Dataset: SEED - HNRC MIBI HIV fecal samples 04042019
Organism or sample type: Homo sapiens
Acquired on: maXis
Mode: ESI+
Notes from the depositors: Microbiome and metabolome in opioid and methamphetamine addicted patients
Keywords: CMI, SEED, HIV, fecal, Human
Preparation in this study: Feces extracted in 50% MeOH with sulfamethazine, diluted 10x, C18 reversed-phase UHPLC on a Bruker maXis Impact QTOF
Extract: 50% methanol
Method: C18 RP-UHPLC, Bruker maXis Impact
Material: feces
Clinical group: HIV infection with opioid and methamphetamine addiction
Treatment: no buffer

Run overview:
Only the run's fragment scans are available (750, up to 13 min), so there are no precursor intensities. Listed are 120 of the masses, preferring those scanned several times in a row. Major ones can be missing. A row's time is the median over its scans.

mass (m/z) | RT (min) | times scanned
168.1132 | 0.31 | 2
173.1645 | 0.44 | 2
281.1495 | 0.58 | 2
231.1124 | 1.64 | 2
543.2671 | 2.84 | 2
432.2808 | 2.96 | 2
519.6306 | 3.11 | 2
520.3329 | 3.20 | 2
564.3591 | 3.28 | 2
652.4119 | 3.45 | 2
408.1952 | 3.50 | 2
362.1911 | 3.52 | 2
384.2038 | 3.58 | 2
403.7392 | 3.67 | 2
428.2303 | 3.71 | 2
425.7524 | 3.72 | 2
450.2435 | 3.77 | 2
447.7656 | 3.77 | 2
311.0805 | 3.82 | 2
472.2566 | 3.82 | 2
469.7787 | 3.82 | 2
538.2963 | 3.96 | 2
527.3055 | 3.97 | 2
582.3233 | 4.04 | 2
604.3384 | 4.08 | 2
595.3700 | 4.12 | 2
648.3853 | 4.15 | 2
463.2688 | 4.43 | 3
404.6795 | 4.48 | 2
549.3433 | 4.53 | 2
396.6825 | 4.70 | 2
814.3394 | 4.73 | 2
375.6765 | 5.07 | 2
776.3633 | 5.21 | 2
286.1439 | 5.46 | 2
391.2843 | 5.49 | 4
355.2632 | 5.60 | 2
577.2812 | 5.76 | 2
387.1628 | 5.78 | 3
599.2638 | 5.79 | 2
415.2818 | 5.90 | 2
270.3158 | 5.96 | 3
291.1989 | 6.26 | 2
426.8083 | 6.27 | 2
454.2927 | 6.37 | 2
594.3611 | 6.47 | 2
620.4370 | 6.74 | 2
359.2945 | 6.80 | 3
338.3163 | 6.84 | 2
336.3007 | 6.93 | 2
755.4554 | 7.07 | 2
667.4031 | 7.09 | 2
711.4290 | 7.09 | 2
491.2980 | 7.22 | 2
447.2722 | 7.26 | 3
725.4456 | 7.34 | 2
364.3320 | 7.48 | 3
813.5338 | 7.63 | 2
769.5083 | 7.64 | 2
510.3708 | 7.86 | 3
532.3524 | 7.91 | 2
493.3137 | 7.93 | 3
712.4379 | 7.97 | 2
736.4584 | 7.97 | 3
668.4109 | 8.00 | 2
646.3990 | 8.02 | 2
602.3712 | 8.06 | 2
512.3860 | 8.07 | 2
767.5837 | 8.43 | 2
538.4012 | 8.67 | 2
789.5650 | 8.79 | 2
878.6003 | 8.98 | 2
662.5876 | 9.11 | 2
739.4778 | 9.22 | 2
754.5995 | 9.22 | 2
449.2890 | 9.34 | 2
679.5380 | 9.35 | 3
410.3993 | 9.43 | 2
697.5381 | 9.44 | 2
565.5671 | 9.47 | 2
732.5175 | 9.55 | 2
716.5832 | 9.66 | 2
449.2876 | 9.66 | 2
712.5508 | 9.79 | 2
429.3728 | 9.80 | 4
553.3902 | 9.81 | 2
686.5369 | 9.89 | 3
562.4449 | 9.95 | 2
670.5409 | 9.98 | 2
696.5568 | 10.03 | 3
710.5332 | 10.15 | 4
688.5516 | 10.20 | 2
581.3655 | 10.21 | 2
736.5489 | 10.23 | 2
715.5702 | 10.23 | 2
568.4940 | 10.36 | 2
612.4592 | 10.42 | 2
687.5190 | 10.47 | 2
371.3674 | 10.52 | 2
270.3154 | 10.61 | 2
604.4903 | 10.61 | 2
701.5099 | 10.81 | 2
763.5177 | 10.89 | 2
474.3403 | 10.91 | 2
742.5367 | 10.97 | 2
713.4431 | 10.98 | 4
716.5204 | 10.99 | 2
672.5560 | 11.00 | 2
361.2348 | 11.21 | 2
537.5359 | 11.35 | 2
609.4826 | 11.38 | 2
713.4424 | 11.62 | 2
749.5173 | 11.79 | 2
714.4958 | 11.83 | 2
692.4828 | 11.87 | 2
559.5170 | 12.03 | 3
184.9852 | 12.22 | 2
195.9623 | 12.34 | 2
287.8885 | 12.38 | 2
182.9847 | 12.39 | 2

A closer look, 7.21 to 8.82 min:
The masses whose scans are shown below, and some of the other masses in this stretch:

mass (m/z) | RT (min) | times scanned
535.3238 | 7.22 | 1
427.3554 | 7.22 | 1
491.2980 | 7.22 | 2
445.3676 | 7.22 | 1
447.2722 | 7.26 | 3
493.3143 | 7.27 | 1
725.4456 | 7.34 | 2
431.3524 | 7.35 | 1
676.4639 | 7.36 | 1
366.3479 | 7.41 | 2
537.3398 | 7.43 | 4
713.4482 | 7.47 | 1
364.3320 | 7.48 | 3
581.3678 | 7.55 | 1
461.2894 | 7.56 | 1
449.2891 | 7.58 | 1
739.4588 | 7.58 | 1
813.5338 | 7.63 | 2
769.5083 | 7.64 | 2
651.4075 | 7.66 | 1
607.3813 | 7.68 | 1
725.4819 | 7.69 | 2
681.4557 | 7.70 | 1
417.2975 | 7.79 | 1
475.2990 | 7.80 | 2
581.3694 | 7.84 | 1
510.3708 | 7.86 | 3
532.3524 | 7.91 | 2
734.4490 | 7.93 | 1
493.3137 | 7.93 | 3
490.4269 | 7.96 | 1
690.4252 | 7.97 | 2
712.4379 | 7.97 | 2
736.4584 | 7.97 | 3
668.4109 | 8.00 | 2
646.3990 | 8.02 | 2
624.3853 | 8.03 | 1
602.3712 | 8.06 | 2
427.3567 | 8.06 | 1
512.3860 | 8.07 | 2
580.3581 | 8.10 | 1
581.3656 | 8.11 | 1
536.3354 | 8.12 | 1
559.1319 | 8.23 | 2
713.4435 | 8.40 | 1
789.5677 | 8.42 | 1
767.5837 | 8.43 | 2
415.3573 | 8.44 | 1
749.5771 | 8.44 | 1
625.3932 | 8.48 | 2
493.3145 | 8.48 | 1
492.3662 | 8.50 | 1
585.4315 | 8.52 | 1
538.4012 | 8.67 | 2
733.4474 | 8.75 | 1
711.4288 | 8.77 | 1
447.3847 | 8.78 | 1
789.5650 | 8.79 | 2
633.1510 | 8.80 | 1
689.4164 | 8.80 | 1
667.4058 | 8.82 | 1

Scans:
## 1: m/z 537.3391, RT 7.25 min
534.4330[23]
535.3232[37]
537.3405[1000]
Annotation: Ion formula C28H50NaO8+; adduct and structure open. This ion alone may not settle the call.

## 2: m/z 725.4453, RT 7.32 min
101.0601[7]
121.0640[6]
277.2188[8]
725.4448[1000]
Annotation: Tentative composition C43H67O5P2+.
Annotated peaks: 725.4448 = C43H67O5P2+ (precursor); 121.0640 = C8H9O+; 101.0601 = C5H9O2+

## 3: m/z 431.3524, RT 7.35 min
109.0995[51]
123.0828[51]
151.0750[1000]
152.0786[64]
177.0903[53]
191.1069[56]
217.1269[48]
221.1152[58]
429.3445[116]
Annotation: Ion C28H47O3+, likely [M+H]+ of C28H46O3; structure open. Class: Prenol lipids. This scan alone may not settle the call.
Annotated peaks: 191.1069 = C12H15O2+; 177.0903 = C11H13O2+; 151.0750 = C9H11O2+
Candidates for C28H46O3 [M+H]+, with the chance of each: Cc1c(O)cc2c(c1C)OC(C)(CCCC(C)CCCC(C)CCCC(C)C=O)CC2 (in silico), p=0.06; Cc1c(O)cc2c(c1C)OC(C)(CCCC(C)CCCC(C)CCCC(C)C)CC2=O, p=0.03; Cc1c(O)cc2c(c1C)OC(C)(CCCC(C)CCCC(C)CCC1OC1(C)C)CC2 (in silico), p=0.03; something else, p=0.88

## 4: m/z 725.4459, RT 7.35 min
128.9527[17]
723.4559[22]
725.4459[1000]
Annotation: Tentative composition C43H67O5P2+. This scan alone may not settle the call.

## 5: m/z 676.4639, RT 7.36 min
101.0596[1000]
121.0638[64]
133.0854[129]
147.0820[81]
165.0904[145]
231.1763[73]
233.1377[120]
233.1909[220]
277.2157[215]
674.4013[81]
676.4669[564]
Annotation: Small ions: 133.0854 C6H13O3+, 101.0596 C5H9O2+.

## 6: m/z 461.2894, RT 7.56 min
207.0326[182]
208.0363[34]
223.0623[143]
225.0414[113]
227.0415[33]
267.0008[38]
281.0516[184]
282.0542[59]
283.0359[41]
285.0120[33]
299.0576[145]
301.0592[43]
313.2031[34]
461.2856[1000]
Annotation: Reads as siloxane background ion.

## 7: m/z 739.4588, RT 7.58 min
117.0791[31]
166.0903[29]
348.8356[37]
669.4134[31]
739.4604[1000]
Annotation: Tentative composition C38H68NaO12+. This ion alone may not settle the call.

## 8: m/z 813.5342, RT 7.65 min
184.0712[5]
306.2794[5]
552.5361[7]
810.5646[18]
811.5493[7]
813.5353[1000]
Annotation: Tentative composition C42H78NaO13+. This ion alone may not settle the call.

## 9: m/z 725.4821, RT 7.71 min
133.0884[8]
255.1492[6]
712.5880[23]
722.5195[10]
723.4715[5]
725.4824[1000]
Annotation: Tentative composition C38H70NaO11+. This ion alone may not settle the call.

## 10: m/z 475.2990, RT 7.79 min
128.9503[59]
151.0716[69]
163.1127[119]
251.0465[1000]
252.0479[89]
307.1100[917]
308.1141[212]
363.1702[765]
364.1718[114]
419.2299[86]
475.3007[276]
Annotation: Ion C28H44O4P+, likely [M+H]+ of C28H43O4P; structure open. Class: Organic phosphoric acids and derivatives.
Annotated peaks: 475.3007 = C28H44O4P+ (precursor); 363.1702 = C20H28O4P+; 251.0465 = C12H12O4P+

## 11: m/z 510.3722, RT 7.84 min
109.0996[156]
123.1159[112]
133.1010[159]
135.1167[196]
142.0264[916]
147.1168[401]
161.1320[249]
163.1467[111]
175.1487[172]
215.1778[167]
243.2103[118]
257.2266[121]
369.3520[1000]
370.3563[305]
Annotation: Ion C29H53NO4P+, likely [M+H]+ of C29H52NO4P; structure open. Class: Steroids and steroid derivatives.
Annotated peaks: 257.2266 = C19H29+; 243.2103 = C18H27+; 163.1467 = C12H19+; 161.1320 = C12H17+; 147.1168 = C11H15+; 142.0264 = C2H9NO4P+; 135.1167 = C10H15+; 133.1010 = C10H13+; 123.1159 = C9H15+
Candidates for C29H52NO4P [M+H]+, with the chance of each: CC(C)CCCC(C)C1CCC2C3CC=C4CC(OP(=O)(O)OCCN)CCC4(C)C3CCC12C, p=0.22; CC(C)CCCC(C)C1CCC2C3CC=C4CC(NCCOP(=O)(O)O)CCC4(C)C3CCC12C (in silico), p=0.04; something else, p=0.74

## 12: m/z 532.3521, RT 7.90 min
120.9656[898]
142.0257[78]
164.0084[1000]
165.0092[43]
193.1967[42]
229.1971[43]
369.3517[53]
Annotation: Elutes with scan 11, and together they fit one molecule, C29H52NO4P, as [M+H]+ there and [M+Na]+ here. [M+Na]+ of C29H52NO4P; a weak lead is CC(C)CCCC(C)C1CCC2C3CC=C4CC(OP(=O)(O)OCCN)CCC4(C)C3CCC12C or something close to it. Class: Steroids and steroid derivatives.
Annotated peaks: 369.3517 = C27H45+; 164.0084 = C2H8NNaO4P+
Candidates for C29H52NO4P [M+Na]+, with the chance of each: CC(C)CCCC(C)C1CCC2C3CC=C4CC(OP(=O)(O)OCCN)CCC4(C)C3CCC12C, p=0.25; something else, p=0.75

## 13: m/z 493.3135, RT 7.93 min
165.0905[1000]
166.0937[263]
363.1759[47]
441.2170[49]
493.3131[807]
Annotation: Tentatively CC(C)(C)CC(C)(C)c1ccc(OCCOCCOCCOCCOCCOCCO)cc1 (C26H46O7, [M+Na]+). Class: Benzene and substituted derivatives. This ion alone may not settle the call.
Annotated peaks: 493.3131 = C26H46NaO7+ (precursor); 363.1759 = C18H28NaO6+; 165.0905 = C10H13O2+

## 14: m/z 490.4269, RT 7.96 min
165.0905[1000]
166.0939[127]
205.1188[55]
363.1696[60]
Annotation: Tentative composition C31H56NO3+. This scan alone may not settle the call.
Annotated peaks: 165.0905 = C10H13O2+
Candidates for C31H52O3 [M+NH4]+, with the chance of each: alpha-TOCHOPHERYL ACETATE, CC(=O)Oc1c(C)c(C)c2c(c1C)CCC(C)(CCCC(C)CCCC(C)CCCC(C)C)O2, p=0.13; something else, p=0.87

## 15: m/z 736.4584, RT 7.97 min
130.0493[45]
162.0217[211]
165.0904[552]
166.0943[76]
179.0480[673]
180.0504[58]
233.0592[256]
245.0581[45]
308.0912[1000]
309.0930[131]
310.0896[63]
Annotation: Ion C39H66N3O8S+, likely [M+H]+ of C39H65N3O8S; structure open.
Annotated peaks: 310.0896 = C18H16NO2S+; 165.0904 = C10H13O2+; 162.0217 = C5H8NO3S+; 130.0493 = C5H8NO3+

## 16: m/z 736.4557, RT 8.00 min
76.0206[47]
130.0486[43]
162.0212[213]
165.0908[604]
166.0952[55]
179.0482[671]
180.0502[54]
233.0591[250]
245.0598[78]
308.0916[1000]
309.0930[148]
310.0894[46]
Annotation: Ion formula C39H66N3O8S+; adduct and structure open.
Annotated peaks: 310.0894 = C18H16NO2S+; 245.0598 = C17H9O2+; 165.0908 = C10H13O2+; 162.0212 = C5H8NO3S+; 130.0486 = C5H8NO3+; 76.0206 = C2H6NS+

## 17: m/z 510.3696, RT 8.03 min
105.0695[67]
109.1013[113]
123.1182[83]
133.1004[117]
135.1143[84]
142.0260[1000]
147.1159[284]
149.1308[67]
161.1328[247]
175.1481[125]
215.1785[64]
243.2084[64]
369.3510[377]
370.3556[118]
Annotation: Appears at about the same time as scan 12, and the two masses fit one molecule, C29H52NO4P, as [M+Na]+ there and [M+H]+ here. C29H52NO4P, [M+H]+, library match (level 2). SMILES CC(C)CCCC(C)C1CCC2C3CC=C4CC(OP(=O)(O)OCCN)CCC4(C)C3CCC12C.
Annotated peaks: 369.3510 = C27H45+ (piece *C1CCC2(C)C(=CCC3C2CCC2(C)C(C(C)CCCC(C)C)CCC32)C1); 215.1785 = C16H23+; 175.1481 = C13H19+; 161.1328 = C12H17+; 147.1159 = C11H15+; 142.0260 = C2H9NO4P+; 133.1004 = C10H13+; 109.1013 = C8H13+; 105.0695 = C8H9+

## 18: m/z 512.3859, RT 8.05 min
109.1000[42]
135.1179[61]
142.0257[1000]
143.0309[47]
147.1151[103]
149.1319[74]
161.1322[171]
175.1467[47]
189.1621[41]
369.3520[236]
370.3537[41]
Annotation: Ion C29H55NO4P+, likely [M+H]+ of C29H54NO4P; structure open. Class: Steroids and steroid derivatives.
Annotated peaks: 175.1467 = C13H19+; 161.1322 = C12H17+; 149.1319 = C11H17+; 142.0257 = C2H9NO4P+; 109.1000 = C8H13+
Candidates for C29H54NO4P [M+H]+, with the chance of each: CC(C)CCCC(C)C1CCC2C3CCC4CC(OP(=O)(O)OCCN)CCC4(C)C3CCC12C (in silico), p=0.16; something else, p=0.84

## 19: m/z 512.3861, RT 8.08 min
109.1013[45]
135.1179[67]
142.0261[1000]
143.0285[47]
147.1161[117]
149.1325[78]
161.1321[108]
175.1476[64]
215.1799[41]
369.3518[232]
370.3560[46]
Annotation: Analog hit: a known compound | CC(C)CCCC(C)C1CCC2C3CC=C4CC(OP(=O)(O)OCCN)CCC4(C)C3CCC12C | [M+H]+ | delta +2.0157 | +H2. Formula C29H54NO4P, [M+H]+. Probably two more hydrogens (a reduced form); the site is not known. The formula is firmer than the structure.
Annotated peaks: 369.3518 = C27H45+; 175.1476 = C13H19+; 161.1321 = C12H17+; 149.1325 = C11H17+; 147.1161 = C11H15+; 142.0261 = C2H9NO4P+; 109.1013 = C8H13+

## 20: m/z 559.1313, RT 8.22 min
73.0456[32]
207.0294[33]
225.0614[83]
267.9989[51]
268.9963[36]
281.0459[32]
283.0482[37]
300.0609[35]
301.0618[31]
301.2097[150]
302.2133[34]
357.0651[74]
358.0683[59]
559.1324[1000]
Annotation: Reads as siloxane background ion. This scan alone may not settle the call.

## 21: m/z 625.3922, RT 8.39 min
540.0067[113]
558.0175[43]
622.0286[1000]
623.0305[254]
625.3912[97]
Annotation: Tentative composition C34H57O10+. This spectrum alone may not be enough to confirm it. Much of the strong signal is not assigned to this ion.

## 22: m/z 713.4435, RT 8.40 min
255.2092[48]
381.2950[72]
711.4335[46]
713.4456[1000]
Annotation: Ion C36H66NaO12+, likely [M+Na]+ of C36H66O12; structure open. This ion alone may not settle the call.
Annotated peaks: 713.4456 = C36H66NaO12+ (precursor); 381.2950 = C21H42NaO4+; 255.2092 = C19H27+

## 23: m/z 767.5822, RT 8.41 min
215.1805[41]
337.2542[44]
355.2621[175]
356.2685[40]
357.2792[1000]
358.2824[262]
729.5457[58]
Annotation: Ion formula C48H79O7+; adduct and structure open.

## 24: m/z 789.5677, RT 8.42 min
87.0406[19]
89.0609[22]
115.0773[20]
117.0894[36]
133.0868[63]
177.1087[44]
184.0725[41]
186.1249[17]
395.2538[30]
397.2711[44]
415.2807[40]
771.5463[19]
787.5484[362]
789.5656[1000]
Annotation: Tentative composition C48H78NaO7+.

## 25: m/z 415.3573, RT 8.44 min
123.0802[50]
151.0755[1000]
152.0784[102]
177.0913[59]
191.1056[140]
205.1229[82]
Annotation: Ion C28H47O2+, likely [M+H]+ of C28H46O2; structure open. Class: Prenol lipids.
Annotated peaks: 191.1056 = C12H15O2+; 177.0913 = C11H13O2+; 151.0755 = C9H11O2+; 123.0802 = C8H11O+
Candidates for C28H46O2 [M+H]+, with the chance of each: CC(C)=CCCC(C)CCCC(C)CCCC1(C)CCc2cc(O)c(C)c(C)c2O1, p=0.28; CC(C)=CCCC(C)CCCC(C)CCCC1(C)CCc2c(C)c(O)cc(C)c2O1, p=0.13; something else, p=0.59

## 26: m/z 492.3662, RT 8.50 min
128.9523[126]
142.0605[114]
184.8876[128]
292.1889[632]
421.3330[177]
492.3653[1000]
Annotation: Tentative composition C27H51NNaO5+. This scan alone may not settle the call.

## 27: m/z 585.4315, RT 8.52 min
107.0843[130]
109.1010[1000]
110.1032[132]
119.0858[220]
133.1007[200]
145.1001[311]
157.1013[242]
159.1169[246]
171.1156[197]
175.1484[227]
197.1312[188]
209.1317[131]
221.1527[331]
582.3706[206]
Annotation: Ion C40H57O3+, likely [M+H]+ of C40H56O3; structure open. Class: Prenol lipids.
Annotated peaks: 221.1527 = C14H21O2+; 209.1317 = C16H17+; 197.1312 = C15H17+; 175.1484 = C13H19+; 171.1156 = C13H15+; 159.1169 = C12H15+; 157.1013 = C12H13+; 145.1001 = C11H13+; 133.1007 = C10H13+; 119.0858 = C9H11+; 109.1010 = C8H13+; 107.0843 = C8H11+
Candidates for C40H56O3 [M+H]+, with the chance of each: Antheraxanthin, CC(C=CC=C(C)C=CC1=C(C)CC(O)CC1(C)C)=CC=CC=C(C)C=CC=C(C)C=CC12OC1(C)CC(O)CC2(C)C, p=0.24; capsanthin, CC(C=CC=C(C)C=CC(=O)C1(C)CC(O)CC1(C)C)=CC=CC=C(C)C=CC=C(C)C=CC1=C(C)CC(O)CC1(C)C, p=0.21; CC(=O)CCCC(C)(C)C(=O)C=CC(C)=CC=CC(C)=CC=CC=C(C)C=CC=C(C)C=CC12OC1(C)CCCC2(C)C, p=0.04; something else, p=0.51

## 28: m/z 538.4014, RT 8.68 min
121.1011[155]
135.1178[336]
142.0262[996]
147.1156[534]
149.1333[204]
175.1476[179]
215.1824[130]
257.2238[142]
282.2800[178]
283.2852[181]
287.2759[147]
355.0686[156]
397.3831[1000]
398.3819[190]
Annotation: Likely CCC(CCC(C)C1CCC2C3CC=C4CC(OP(=O)(O)OCCN)CCC4(C)C3CCC12C)C(C)C (C31H56NO4P, [M+H]+). Class: Steroids and steroid derivatives.
Annotated peaks: 397.3831 = C29H49+; 175.1476 = C13H19+; 147.1156 = C11H15+; 142.0262 = C2H9NO4P+; 121.1011 = C9H13+
Candidates for C31H56NO4P [M+H]+, with the chance of each: CCC(CCC(C)C1CCC2C3CC=C4CC(OP(=O)(O)OCCN)CCC4(C)C3CCC12C)C(C)C, p=0.72; something else, p=0.28

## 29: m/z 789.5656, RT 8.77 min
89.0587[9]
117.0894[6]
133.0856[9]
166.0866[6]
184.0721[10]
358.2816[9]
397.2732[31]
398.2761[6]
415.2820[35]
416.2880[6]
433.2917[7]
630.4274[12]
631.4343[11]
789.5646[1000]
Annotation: Ion C48H78NaO7+, likely [M+Na]+ of C48H78O7; structure open. Class: Steroids and steroid derivatives. This scan alone may not settle the call.
Annotated peaks: 789.5646 = C48H78NaO7+ (precursor); 433.2917 = C24H42NaO5+; 397.2732 = C26H37O3+
Candidates for C48H78O7 [M+Na]+, with the chance of each: CC(CCC(=O)O)C1CCC2C3C(O)CC4CC(OC(=O)CCC(C)C5CCC6C7CCC8CC(O)CCC8(C)C7CC(O)C56C)CCC4(C)C3CCC12C, p=0.21; CC(CCC(=O)OC1CCC2(C)C(C1)CC(O)C1C2CCC2(C)C(C(C)CCC(=O)O)CCC12)C1CCC2C3C(O)CC4CC(O)CCC4(C)C3CCC12C, p=0.09; CC(CCC(=O)OC1CC2CC(O)CCC2(C)C2CCC3(C)C(C(C)CCC(=O)O)CCC3C12)C1CCC2C3C(O)CC4CC(O)CCC4(C)C3CCC12C, p=0.05; CC(CCC(=O)OC(=O)CCC(C)C1CCC2C3C(O)CC4CC(O)CCC4(C)C3CCC12C)C1CCC2C3C(O)CC4CC(O)CCC4(C)C3CCC12C, p=0.03; CC(CCC(=O)OC1CCC2(C)C(CCC3C2CC(O)C2(C)C(C(C)CCC(=O)O)CCC32)C1)C1CCC2C3CCC4CC(O)CCC4(C)C3CC(O)C12C, p=0.03; something else, p=0.59

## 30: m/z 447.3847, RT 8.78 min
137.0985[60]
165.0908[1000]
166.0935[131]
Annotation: [M+H]+ of C29H50O3; a weak lead is Cc1c(C)c2c(c(C)c1O)CCC(C)(CCCC(C)CC(O)CC(C)CCCC(C)C)O2 or something close to it. Class: Prenol lipids.
Annotated peaks: 165.0908 = C10H13O2+

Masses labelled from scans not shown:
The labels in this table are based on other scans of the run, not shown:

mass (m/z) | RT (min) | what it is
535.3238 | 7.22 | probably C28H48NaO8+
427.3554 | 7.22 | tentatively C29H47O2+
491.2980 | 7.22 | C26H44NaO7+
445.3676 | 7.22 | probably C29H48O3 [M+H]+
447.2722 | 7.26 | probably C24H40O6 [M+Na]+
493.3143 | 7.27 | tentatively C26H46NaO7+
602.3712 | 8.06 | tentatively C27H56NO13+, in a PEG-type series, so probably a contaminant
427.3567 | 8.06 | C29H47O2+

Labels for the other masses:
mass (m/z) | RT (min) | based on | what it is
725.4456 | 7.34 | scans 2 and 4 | tentatively C43H67O5P2+
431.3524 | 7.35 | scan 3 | probably C28H46O3 [M+H]+
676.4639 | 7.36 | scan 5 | no label
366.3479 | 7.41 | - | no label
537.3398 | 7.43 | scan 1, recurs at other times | probably C28H50NaO8+ (perhaps background, or a peak's tail)
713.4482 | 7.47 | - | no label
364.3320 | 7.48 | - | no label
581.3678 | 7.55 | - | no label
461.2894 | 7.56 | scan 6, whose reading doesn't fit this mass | no label
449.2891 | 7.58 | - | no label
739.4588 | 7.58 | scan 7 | tentatively C38H68NaO12+
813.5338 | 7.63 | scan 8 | tentatively C42H78NaO13+
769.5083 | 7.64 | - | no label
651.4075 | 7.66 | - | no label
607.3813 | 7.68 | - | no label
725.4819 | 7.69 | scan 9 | tentatively C38H70NaO11+
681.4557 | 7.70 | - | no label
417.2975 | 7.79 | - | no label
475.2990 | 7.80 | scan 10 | probably C28H43O4P [M+H]+
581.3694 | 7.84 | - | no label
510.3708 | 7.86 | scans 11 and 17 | putatively CC(C)CCCC(C)C1CCC2C3CC=C4CC(OP(=O)(O)OCCN)CCC4(C)C3CCC12C, C29H52NO4P [M+H]+
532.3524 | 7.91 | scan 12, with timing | probably [M+Na]+ of the molecule that gives 510.3708 (C29H52NO4P)
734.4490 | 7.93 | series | probably a PEG-type polymer or detergent, in a series with steps of C2H4O
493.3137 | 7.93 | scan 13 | tentatively CC(C)(C)CC(C)(C)c1ccc(OCCOCCOCCOCCOCCOCCO)cc1, C26H46O7 [M+Na]+, usually a lab contaminant
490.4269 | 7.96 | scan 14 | tentatively C31H56NO3+
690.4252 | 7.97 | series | probably a PEG-type polymer or detergent, in a series with steps of C2H4O
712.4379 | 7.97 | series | probably a PEG-type polymer or detergent, in a series with steps of C2H4O
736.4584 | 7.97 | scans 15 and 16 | probably C39H65N3O8S [M+H]+
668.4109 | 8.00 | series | probably a PEG-type polymer or detergent, in a series with steps of C2H4O
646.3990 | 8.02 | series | probably a PEG-type polymer or detergent, in a series with steps of C2H4O
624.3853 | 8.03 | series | probably a PEG-type polymer or detergent, in a series with steps of C2H4O
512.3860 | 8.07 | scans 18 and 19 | probably C29H54NO4P [M+H]+
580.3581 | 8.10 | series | probably a PEG-type polymer or detergent, in a series with steps of C2H4O
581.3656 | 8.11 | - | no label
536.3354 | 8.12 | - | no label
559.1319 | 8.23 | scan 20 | probably a siloxane background ion
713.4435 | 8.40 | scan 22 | probably C36H66O12 [M+Na]+
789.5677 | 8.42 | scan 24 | tentatively C48H78NaO7+
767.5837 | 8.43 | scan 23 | probably C48H79O7+
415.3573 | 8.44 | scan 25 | probably C28H46O2 [M+H]+
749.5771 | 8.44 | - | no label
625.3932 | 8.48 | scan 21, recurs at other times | tentatively C34H57O10+ (the spectrum may be mixed) (perhaps background, or a peak's tail)
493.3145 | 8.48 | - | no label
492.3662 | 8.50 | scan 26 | tentatively C27H51NNaO5+
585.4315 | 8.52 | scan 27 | probably C40H56O3 [M+H]+
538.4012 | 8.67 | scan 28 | likely CCC(CCC(C)C1CCC2C3CC=C4CC(OP(=O)(O)OCCN)CCC4(C)C3CCC12C)C(C)C, C31H56NO4P [M+H]+
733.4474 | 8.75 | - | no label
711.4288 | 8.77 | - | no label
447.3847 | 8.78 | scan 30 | tentatively Cc1c(C)c2c(c(C)c1O)CCC(C)(CCCC(C)CC(O)CC(C)CCCC(C)C)O2 or an isomer, C29H50O3 [M+H]+
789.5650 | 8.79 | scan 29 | probably C48H78O7 [M+Na]+
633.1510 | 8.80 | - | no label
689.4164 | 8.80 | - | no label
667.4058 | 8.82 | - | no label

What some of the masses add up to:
- At 7.86 min, 2 masses probably come from one molecule, putatively CC(C)CCCC(C)C1CCC2C3CC=C4CC(OP(=O)(O)OCCN)CCC4(C)C3CCC12C (C29H52NO4P): 510.3708 [M+H]+ and 532.3524 [M+Na]+.